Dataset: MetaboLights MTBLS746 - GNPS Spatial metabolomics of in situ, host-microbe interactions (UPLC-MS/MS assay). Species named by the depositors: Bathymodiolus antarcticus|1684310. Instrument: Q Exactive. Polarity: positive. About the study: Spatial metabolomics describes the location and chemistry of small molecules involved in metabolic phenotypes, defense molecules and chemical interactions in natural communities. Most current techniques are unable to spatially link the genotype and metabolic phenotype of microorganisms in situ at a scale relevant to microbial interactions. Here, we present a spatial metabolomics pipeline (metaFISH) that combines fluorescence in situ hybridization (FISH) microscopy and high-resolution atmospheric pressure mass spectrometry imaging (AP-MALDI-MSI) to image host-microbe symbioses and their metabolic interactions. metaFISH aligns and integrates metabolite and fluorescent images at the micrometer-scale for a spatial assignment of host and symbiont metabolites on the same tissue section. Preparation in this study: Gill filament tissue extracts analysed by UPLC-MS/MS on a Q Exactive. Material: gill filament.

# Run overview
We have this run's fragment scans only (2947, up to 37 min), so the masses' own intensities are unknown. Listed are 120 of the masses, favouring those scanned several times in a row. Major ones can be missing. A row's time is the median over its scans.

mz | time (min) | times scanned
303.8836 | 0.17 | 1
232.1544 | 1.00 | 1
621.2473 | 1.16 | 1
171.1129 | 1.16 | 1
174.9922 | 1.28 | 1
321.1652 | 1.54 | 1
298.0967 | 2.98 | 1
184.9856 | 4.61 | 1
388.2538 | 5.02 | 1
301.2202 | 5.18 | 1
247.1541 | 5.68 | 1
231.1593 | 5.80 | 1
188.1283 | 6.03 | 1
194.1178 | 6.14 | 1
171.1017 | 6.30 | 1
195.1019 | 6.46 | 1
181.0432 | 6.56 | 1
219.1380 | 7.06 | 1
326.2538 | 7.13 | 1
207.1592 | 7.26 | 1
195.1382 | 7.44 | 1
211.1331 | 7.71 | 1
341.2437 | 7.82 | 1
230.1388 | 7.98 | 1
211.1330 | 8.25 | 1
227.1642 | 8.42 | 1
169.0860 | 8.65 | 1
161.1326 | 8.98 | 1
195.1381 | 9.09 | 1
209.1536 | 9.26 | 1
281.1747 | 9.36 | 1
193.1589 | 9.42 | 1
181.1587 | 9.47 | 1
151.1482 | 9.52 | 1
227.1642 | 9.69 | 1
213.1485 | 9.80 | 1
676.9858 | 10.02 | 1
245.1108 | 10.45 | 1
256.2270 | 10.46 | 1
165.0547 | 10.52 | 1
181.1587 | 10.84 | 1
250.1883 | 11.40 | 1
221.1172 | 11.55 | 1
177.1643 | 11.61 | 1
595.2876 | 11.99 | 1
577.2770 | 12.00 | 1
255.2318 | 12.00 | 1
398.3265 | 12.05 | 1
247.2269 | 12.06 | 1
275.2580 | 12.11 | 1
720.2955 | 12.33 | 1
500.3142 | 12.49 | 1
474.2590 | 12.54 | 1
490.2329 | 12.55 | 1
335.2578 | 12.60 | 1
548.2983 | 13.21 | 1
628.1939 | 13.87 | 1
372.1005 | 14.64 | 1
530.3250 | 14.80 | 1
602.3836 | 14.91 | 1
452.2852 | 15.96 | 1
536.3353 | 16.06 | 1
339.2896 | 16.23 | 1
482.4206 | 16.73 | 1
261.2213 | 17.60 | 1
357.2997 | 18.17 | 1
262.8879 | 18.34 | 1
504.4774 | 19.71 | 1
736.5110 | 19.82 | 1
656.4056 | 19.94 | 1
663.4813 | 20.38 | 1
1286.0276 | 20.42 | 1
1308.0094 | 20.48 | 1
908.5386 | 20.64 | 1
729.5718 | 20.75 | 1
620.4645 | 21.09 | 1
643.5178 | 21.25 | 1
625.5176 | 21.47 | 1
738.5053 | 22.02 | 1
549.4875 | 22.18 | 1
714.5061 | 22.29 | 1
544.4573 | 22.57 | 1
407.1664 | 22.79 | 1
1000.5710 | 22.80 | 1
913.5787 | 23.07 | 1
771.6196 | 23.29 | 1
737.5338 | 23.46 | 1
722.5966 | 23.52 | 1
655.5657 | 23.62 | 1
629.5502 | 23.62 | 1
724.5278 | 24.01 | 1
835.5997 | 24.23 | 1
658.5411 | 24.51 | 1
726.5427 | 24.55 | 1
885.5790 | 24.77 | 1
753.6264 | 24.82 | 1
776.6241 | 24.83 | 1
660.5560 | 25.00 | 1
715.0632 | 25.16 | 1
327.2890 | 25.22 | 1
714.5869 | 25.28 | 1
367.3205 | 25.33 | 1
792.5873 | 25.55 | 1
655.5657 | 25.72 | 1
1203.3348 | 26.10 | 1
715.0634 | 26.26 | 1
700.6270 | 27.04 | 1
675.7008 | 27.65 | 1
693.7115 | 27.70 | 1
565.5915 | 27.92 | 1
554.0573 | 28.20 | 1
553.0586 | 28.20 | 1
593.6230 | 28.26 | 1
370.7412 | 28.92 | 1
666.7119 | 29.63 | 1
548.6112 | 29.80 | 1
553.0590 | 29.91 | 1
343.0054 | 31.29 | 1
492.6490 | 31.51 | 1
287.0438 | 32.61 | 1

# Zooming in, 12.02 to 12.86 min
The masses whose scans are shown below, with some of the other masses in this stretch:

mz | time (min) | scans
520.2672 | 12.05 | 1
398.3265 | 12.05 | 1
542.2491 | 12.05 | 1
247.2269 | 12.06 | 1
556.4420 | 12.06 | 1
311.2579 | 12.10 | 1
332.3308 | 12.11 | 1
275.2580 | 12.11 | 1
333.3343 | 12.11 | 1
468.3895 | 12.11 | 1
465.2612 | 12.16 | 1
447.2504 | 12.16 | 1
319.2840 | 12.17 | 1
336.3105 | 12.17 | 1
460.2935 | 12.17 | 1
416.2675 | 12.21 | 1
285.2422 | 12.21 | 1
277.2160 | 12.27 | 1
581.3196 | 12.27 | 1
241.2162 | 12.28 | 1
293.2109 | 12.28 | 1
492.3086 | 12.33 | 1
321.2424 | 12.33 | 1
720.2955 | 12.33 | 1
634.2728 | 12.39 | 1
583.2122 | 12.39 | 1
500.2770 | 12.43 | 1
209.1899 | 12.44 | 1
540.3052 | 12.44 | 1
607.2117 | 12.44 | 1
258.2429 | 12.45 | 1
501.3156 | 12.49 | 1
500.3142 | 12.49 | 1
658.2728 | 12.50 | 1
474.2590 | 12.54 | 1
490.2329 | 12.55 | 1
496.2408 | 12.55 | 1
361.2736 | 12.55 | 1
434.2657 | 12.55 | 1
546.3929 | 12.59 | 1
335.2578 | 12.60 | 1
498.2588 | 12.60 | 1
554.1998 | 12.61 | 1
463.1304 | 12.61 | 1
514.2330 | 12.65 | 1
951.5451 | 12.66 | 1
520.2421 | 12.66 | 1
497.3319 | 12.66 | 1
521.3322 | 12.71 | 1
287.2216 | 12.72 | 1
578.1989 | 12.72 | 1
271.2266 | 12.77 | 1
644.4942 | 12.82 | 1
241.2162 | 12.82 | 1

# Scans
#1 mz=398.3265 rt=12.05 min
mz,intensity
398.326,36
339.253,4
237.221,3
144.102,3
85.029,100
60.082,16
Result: The ion is C23H44NO4+.
Annotated peaks:
60.082: C3H10N+
85.029: C4H5O2+
339.253: C20H35O4+ (loss of C3H9N)
398.326: C23H44NO4+ precursor

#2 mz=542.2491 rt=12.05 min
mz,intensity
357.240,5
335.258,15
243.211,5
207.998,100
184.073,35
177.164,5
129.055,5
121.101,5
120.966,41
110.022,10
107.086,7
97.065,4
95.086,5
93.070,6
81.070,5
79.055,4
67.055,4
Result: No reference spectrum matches. No formula scored well. Small ions: 129.055 C6H9O3+, 107.086 C8H11+, 93.070 C7H9+, 81.070 C6H9+.

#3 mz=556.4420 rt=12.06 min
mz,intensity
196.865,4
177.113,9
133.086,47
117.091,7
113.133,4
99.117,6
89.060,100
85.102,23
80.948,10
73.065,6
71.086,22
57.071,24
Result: Tentatively Octaethylene glycol monododecyl ether, CCCCCCCCCCCCOCCOCCOCCOCCOCCOCCOCCOCCO or a related isomer (C28H58O9, [M+NH4]+).
Ranked candidates for C28H58O9 [M+NH4]+:
Octaethylene glycol monododecyl ether, CCCCCCCCCCCCOCCOCCOCCOCCOCCOCCOCCOCCO 0.43
other 0.57
Annotated peaks:
57.071: C4H9+
71.086: C5H11+
73.065: C4H9O+
85.102: C6H13+
89.060: C4H9O2+
99.117: C7H15+
117.091: C6H13O2+
133.086: C6H13O3+
177.113: C8H17O4+

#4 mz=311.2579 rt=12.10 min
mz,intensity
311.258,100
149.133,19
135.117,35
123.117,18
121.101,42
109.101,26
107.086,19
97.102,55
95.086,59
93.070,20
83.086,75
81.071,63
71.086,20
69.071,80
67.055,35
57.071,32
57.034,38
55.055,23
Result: The ion is C19H35O3+.
Annotated peaks:
55.055: C4H7+
57.034: C3H5O+
57.071: C4H9+
67.055: C5H7+
69.071: C5H9+
71.086: C5H11+
81.071: C6H9+
83.086: C6H11+
93.070: C7H9+
95.086: C7H11+
97.102: C7H13+
107.086: C8H11+
109.101: C8H13+
121.101: C9H13+
123.117: C9H15+
135.117: C10H15+
149.133: C11H17+
311.258: C19H35O3+ precursor

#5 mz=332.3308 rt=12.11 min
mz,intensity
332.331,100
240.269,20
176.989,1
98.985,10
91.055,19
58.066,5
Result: [M]+ of C23H42N: Benzyl-dimethyl-tetradecylammonium, CCCCCCCCCCCCCC[N+](C)(C)Cc1ccccc1, or an isomer much like it.
Annotated peaks:
58.066: C3H8N+
91.055: C7H7+
240.269: C16H34N+ (loss of C7H8)
332.331: C23H42N+ precursor

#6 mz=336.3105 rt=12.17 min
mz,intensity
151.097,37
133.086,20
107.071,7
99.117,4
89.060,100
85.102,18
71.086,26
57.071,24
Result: [M+NH4]+ of C18H38O4: Triethylene Glycol Monododecyl Ether, CCCCCCCCCCCCOCCOCCOCCO, or an isomer much like it.
Ranked candidates for C18H38O4 [M+NH4]+:
Triethylene Glycol Monododecyl Ether, CCCCCCCCCCCCOCCOCCOCCO 0.39
2-[2-[2-(10-methylundecoxy)ethoxy]ethoxy]ethanol, CC(C)CCCCCCCCCOCCOCCOCCO 0.03
other 0.58
Annotated peaks:
57.071: C4H9+
71.086: C5H11+
85.102: C6H13+
99.117: C7H15+
107.071: C4H11O3+
151.097: C6H15O4+

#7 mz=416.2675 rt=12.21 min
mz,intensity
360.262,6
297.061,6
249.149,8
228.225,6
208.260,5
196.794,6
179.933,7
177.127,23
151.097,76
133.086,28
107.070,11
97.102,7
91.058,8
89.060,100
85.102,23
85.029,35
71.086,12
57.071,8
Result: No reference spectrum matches. No formula scored well. Small ions: 107.070 C4H11O3+, 97.102 C7H13+, 89.060 C4H9O2+, 85.102 C6H13+, 85.029 C4H5O2+, 71.086 C5H11+, 57.071 C4H9+. Commonly read as 89.060 (polyethylene glycol unit), though other structures fit.

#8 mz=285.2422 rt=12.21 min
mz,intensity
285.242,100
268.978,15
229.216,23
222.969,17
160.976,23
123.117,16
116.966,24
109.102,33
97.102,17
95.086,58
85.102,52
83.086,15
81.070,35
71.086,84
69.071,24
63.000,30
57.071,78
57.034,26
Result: The ion is C17H33O3+. Likely class: Glycerolipids.
Annotated peaks:
57.034: C3H5O+
57.071: C4H9+
69.071: C5H9+
71.086: C5H11+
81.070: C6H9+
83.086: C6H11+
85.102: C6H13+
95.086: C7H11+
97.102: C7H13+
109.102: C8H13+
123.117: C9H15+
285.242: C17H33O3+ precursor

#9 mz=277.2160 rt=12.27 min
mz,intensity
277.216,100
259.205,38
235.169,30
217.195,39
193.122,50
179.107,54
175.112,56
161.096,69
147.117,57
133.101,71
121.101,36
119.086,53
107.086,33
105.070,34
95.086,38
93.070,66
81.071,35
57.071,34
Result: The ion is C18H29O2+.
Annotated peaks:
57.071: C4H9+
81.071: C6H9+
93.070: C7H9+
95.086: C7H11+
105.070: C8H9+
107.086: C8H11+
119.086: C9H11+
121.101: C9H13+
133.101: C10H13+
147.117: C11H15+
161.096: C11H13O+
175.112: C12H15O+
179.107: C11H15O2+ (loss of C7H14)
193.122: C12H17O2+ (loss of C6H12)
235.169: C15H23O2+ (loss of C3H6)
277.216: C18H29O2+ precursor

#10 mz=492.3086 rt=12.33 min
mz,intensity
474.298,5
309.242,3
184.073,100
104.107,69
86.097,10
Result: [M+H]+ of LPC 16:2, C24H46NO7P (rule-based lipid annotation).
Annotated peaks:
86.097: C5H12N+
104.107: C5H14NO+
184.073: C5H15NO4P+
474.298: C24H45NO6P+ (loss of H2O)

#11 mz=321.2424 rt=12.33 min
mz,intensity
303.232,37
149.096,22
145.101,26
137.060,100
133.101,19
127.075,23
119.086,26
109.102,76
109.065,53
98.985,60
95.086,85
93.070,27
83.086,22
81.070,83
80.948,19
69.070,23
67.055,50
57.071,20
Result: The ion is C20H33O3+.
Annotated peaks:
57.071: C4H9+
67.055: C5H7+
69.070: C5H9+
81.070: C6H9+
83.086: C6H11+
93.070: C7H9+
95.086: C7H11+
109.065: C7H9O+
109.102: C8H13+
119.086: C9H11+
127.075: C7H11O2+
133.101: C10H13+
137.060: C8H9O2+
145.101: C11H13+
149.096: C10H13O+
303.232: C20H31O2+ (loss of H2O)

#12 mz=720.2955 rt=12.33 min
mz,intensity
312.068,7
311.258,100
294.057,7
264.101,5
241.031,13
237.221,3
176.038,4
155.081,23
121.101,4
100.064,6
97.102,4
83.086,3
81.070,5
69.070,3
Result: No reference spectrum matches. Candidate ion formulas, none certain: C38H46N3O9S+ 0.12.

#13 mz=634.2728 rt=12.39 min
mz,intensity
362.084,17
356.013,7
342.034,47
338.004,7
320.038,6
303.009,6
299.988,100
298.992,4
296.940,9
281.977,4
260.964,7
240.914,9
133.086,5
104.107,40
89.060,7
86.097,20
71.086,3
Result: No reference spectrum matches. No formula scored well. Small ions: 133.086 C6H13O3+, 104.107 C5H14NO+, 89.060 C4H9O2+, 86.097 C5H12N+. Commonly read as 104.107 (choline), though other structures fit.

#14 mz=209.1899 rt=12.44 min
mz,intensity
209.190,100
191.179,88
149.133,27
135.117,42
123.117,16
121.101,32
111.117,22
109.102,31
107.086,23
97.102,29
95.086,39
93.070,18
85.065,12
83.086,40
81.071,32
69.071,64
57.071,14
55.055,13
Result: [M+H-H2O]+ of FA 14:1, C14H26O2; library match, given at the level the spectrum supports. Double-bond position and branching are not determined.
Annotated peaks:
81.071: C6H9+
83.086: C6H11+
85.065: C5H9O+
93.070: C7H9+
95.086: C7H11+
97.102: C7H13+
107.086: C8H11+
109.102: C8H13+
111.117: C8H15+ (loss of C6H10O)
121.101: C9H13+ (loss of C5H12O)
123.117: C9H15+ (loss of C5H10O)
135.117: C10H15+ (loss of C4H10O)
149.133: C11H17+ (loss of C3H8O)
191.179: C14H23+ (loss of H2O)
209.190: C14H25O+ precursor

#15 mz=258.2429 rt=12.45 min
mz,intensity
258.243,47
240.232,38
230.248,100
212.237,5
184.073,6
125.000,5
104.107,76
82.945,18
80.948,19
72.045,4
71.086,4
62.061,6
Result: Likely formula C15H31NO2 ([M+H]+, ion C15H32NO2+).
Annotated peaks:
62.061: C2H8NO+
71.086: C5H11+
104.107: C5H14NO+
212.237: C14H30N+ (loss of CH2O2)
230.248: C14H32NO+ (loss of CO)
240.232: C15H30NO+ (loss of H2O)
258.243: C15H32NO2+ precursor

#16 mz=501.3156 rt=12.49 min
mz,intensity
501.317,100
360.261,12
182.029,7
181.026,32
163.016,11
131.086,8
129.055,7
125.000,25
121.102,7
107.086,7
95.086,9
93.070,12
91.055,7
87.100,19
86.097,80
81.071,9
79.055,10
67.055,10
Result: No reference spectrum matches. No formula scored well. Small ions: 131.086 C10H11+, 129.055 C6H9O3+, 121.102 C9H13+, 107.086 C8H11+, 95.086 C7H11+, 93.070 C7H9+, 91.055 C7H7+, 86.097 C5H12N+, 81.071 C6H9+, 79.055 C6H7+, 67.055 C5H7+.

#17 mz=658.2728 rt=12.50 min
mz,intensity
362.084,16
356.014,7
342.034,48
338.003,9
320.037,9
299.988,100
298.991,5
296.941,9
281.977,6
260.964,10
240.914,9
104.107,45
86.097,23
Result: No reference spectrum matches. No formula scored well. Small ions: 104.107 C5H14NO+, 86.097 C5H12N+. Commonly read as 104.107 (choline), though other structures fit.

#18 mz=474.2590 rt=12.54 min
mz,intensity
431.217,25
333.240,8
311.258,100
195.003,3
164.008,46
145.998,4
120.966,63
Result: Likely formula C21H42NO7P ([M+Na]+, ion C21H42NNaO7P+).
Annotated peaks:
145.998: C2H6NNaO3P+
164.008: C2H8NNaO4P+
311.258: C17H36NaO3+
431.217: C19H37NaO7P+ (loss of C2H5N)

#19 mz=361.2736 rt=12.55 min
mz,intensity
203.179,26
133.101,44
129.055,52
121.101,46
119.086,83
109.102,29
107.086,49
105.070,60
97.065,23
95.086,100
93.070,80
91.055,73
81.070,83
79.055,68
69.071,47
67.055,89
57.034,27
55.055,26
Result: The ion is C23H37O3+.
Annotated peaks:
55.055: C4H7+
57.034: C3H5O+
67.055: C5H7+
69.071: C5H9+
79.055: C6H7+
81.070: C6H9+
91.055: C7H7+
93.070: C7H9+
95.086: C7H11+
97.065: C6H9O+
105.070: C8H9+
107.086: C8H11+
109.102: C8H13+
119.086: C9H11+
121.101: C9H13+
129.055: C6H9O3+
133.101: C10H13+
203.179: C15H23+

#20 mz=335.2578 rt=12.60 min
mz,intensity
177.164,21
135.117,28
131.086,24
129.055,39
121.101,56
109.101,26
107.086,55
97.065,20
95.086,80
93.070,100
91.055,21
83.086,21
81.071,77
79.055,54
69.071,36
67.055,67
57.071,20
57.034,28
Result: The ion is C21H35O3+.
Annotated peaks:
57.034: C3H5O+
57.071: C4H9+
67.055: C5H7+
69.071: C5H9+
79.055: C6H7+
81.071: C6H9+
83.086: C6H11+
91.055: C7H7+
93.070: C7H9+
95.086: C7H11+
97.065: C6H9O+
107.086: C8H11+
109.101: C8H13+
121.101: C9H13+
129.055: C6H9O3+
131.086: C10H11+
135.117: C10H15+
177.164: C13H21+

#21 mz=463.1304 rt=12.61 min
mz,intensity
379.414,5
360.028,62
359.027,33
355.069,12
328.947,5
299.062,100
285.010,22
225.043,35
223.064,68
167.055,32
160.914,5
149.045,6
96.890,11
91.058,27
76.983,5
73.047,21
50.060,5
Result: Reads as siloxane background ion.

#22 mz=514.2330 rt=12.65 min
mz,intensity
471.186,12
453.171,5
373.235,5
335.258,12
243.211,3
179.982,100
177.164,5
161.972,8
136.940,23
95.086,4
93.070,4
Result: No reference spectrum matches. No formula scored well.

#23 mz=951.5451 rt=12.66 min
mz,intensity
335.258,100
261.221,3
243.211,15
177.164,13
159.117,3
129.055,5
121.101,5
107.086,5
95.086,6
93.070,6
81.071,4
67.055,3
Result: The ion is C46H85N2O14P2+. Another ion of the same compound would help confirm this.

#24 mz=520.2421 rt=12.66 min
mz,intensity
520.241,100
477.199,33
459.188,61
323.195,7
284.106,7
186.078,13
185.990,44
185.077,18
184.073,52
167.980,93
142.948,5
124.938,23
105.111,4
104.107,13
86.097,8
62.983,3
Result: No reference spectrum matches. No formula scored well. Small ions: 104.107 C5H14NO+, 86.097 C5H12N+.

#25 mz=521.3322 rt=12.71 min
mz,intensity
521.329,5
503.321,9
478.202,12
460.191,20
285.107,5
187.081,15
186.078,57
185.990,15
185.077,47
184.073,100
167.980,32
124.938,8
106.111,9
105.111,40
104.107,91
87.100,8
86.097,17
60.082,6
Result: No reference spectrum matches. No formula scored well. Small ions: 104.107 C5H14NO+, 86.097 C5H12N+, 60.082 C3H10N+. Commonly read as 104.107 (choline), though other structures fit.

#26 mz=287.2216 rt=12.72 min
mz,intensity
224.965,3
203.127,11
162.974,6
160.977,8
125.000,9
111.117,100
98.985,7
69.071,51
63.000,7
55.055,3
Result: Likely 2,2,4-Trimethyl-1,3-pentadienol diisobutyrate, CC(C)C(=O)OCC(C)(C)C(OC(=O)C(C)C)C(C)C (C16H30O4, [M+H]+).
Ranked candidates for C16H30O4 [M+H]+:
2,2,4-Trimethyl-1,3-pentadienol diisobutyrate, CC(C)C(=O)OCC(C)(C)C(OC(=O)C(C)C)C(C)C 0.89
other 0.11
Annotated peaks:
69.071: C5H9+
111.117: C8H15+

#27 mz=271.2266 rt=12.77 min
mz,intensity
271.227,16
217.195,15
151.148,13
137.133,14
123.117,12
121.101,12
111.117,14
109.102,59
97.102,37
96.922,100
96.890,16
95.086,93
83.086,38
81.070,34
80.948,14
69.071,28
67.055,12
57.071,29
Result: Likely formula C16H30O3 ([M+H]+, ion C16H31O3+).
Annotated peaks:
57.071: C4H9+
67.055: C5H7+
69.071: C5H9+
81.070: C6H9+
83.086: C6H11+
95.086: C7H11+
97.102: C7H13+
109.102: C8H13+
111.117: C8H15+
121.101: C9H13+
123.117: C9H15+
137.133: C10H17+
151.148: C11H19+
217.195: C16H25+ (loss of 3 H2O)
271.227: C16H31O3+ precursor

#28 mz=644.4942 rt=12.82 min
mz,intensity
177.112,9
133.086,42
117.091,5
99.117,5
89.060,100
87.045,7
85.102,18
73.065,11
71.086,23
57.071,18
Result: Tentatively CCCCCCCCCCCCOCCOCCOCCOCCOCCOCCOCCOCCOCCOCCO or a related isomer (C32H66O11, [M+NH4]+).
Annotated peaks:
57.071: C4H9+
71.086: C5H11+
73.065: C4H9O+
85.102: C6H13+
87.045: C4H7O2+
89.060: C4H9O2+
99.117: C7H15+
117.091: C6H13O2+
133.086: C6H13O3+
177.112: C8H17O4+

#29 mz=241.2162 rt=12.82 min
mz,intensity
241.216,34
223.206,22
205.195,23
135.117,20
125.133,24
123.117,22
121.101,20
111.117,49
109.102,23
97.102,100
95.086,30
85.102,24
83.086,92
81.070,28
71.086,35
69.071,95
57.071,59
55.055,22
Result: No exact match. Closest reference: 16-hydroxypalmitic acid, O=C(O)CCCCCCCCCCCCCCCO ([M+H-H2O]+ 255.2319), shifted by -14.0157 (-CH2). Ion formula C15H29O2+. The scaffold is a hypothesis.
Annotated peaks:
55.055: C4H7+
57.071: C4H9+
69.071: C5H9+
71.086: C5H11+
81.070: C6H9+
83.086: C6H11+
85.102: C6H13+
95.086: C7H11+
97.102: C7H13+
109.102: C8H13+
111.117: C8H15+
121.101: C9H13+
123.117: C9H15+
205.195: C15H25+ (loss of 2 H2O)
223.206: C15H27O+ (loss of H2O)
241.216: C15H29O2+ precursor

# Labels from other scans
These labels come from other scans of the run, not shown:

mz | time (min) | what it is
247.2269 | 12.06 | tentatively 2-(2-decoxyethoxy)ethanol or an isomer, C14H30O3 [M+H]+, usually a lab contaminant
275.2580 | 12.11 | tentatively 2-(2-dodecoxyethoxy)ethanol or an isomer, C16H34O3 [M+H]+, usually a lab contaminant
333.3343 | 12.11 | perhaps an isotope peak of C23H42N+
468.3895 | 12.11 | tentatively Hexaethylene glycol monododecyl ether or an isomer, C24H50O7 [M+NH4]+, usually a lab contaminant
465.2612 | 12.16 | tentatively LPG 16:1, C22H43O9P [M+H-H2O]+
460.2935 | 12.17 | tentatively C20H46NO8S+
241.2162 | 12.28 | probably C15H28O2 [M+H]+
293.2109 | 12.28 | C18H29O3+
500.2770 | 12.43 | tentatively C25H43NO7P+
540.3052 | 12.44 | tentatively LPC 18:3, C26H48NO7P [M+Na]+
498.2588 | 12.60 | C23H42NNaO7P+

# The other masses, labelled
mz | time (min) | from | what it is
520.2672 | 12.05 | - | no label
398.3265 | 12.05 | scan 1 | C23H44NO4+
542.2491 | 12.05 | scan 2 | no label
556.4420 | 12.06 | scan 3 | tentatively Octaethylene glycol monododecyl ether or an isomer, C28H58O9 [M+NH4]+, usually a lab contaminant
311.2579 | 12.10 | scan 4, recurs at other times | C19H35O3+ (perhaps background, or a peak's tail)
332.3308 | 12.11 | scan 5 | Benzyl-dimethyl-tetradecylammonium or an isomer, C23H42N [M]+, usually a lab contaminant
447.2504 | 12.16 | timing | probably [M+H-2H2O]+ of the molecule that gives 465.2612 (tentatively LPG 16:1)
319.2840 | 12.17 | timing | probably [M+H]+ of the molecule that gives 336.3105 (Triethylene Glycol Monododecyl Ether or an isomer), usually a lab contaminant
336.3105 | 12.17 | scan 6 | Triethylene Glycol Monododecyl Ether or an isomer, C18H38O4 [M+NH4]+, usually a lab contaminant
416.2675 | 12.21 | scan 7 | no label
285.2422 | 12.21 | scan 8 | C17H33O3+
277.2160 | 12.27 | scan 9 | C18H29O2+
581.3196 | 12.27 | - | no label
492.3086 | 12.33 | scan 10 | LPC 16:2, C24H46NO7P [M+H]+
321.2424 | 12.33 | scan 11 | C20H33O3+
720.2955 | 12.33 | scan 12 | no label
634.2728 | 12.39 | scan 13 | no label
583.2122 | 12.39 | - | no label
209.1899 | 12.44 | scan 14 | putatively FA 14:1, C14H26O2 [M+H-H2O]+
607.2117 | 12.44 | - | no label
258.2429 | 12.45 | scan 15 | probably C15H31NO2 [M+H]+
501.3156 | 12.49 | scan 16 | no label
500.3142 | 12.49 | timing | probably [M+H-H2O]+ of the molecule that gives 540.3052 (tentatively LPC 18:3)
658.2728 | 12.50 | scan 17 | no label
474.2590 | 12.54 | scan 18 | probably C21H42NO7P [M+Na]+
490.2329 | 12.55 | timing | probably [M+K]+ of the molecule that gives 474.2590 (C21H42NO7P)
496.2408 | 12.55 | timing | probably [M+2Na-H]+ of the molecule that gives 474.2590 (C21H42NO7P)
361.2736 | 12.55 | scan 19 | C23H37O3+
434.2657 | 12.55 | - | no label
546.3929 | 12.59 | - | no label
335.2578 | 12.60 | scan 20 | C21H35O3+
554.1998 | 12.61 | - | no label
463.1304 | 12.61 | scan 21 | probably a siloxane background ion
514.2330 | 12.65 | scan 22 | no label
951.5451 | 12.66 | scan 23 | probably C46H85N2O14P2+
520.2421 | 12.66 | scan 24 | no label
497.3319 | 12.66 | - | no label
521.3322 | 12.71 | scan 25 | no label
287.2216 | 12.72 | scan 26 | likely 2,2,4-Trimethyl-1,3-pentadienol diisobutyrate, C16H30O4 [M+H]+, usually a lab contaminant
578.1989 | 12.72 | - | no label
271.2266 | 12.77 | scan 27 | probably C16H30O3 [M+H]+
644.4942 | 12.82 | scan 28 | tentatively CCCCCCCCCCCCOCCOCCOCCOCCOCCOCCOCCOCCOCCOCCO or an isomer, C32H66O11 [M+NH4]+, usually a lab contaminant
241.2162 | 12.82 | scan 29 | C15H29O2+

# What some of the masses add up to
- At 12.16 min, 2 masses probably come from one molecule, tentatively LPG 16:1 (C22H43O9P): 465.2612 [M+H-H2O]+ and 447.2504 [M+H-2H2O]+.
- At 12.17 min, 2 masses probably come from one molecule, Triethylene Glycol Monododecyl Ether or an isomer (C18H38O4), usually a lab contaminant: 336.3105 [M+NH4]+ and 319.2840 [M+H]+.
- At 12.44 min, 2 masses probably come from one molecule, tentatively LPC 18:3 (C26H48NO7P): 540.3052 [M+Na]+ and 500.3142 [M+H-H2O]+.
- At 12.54 min, 3 masses probably come from one molecule, C21H42NO7P: 474.2590 [M+Na]+, 490.2329 [M+K]+ and 496.2408 [M+2Na-H]+.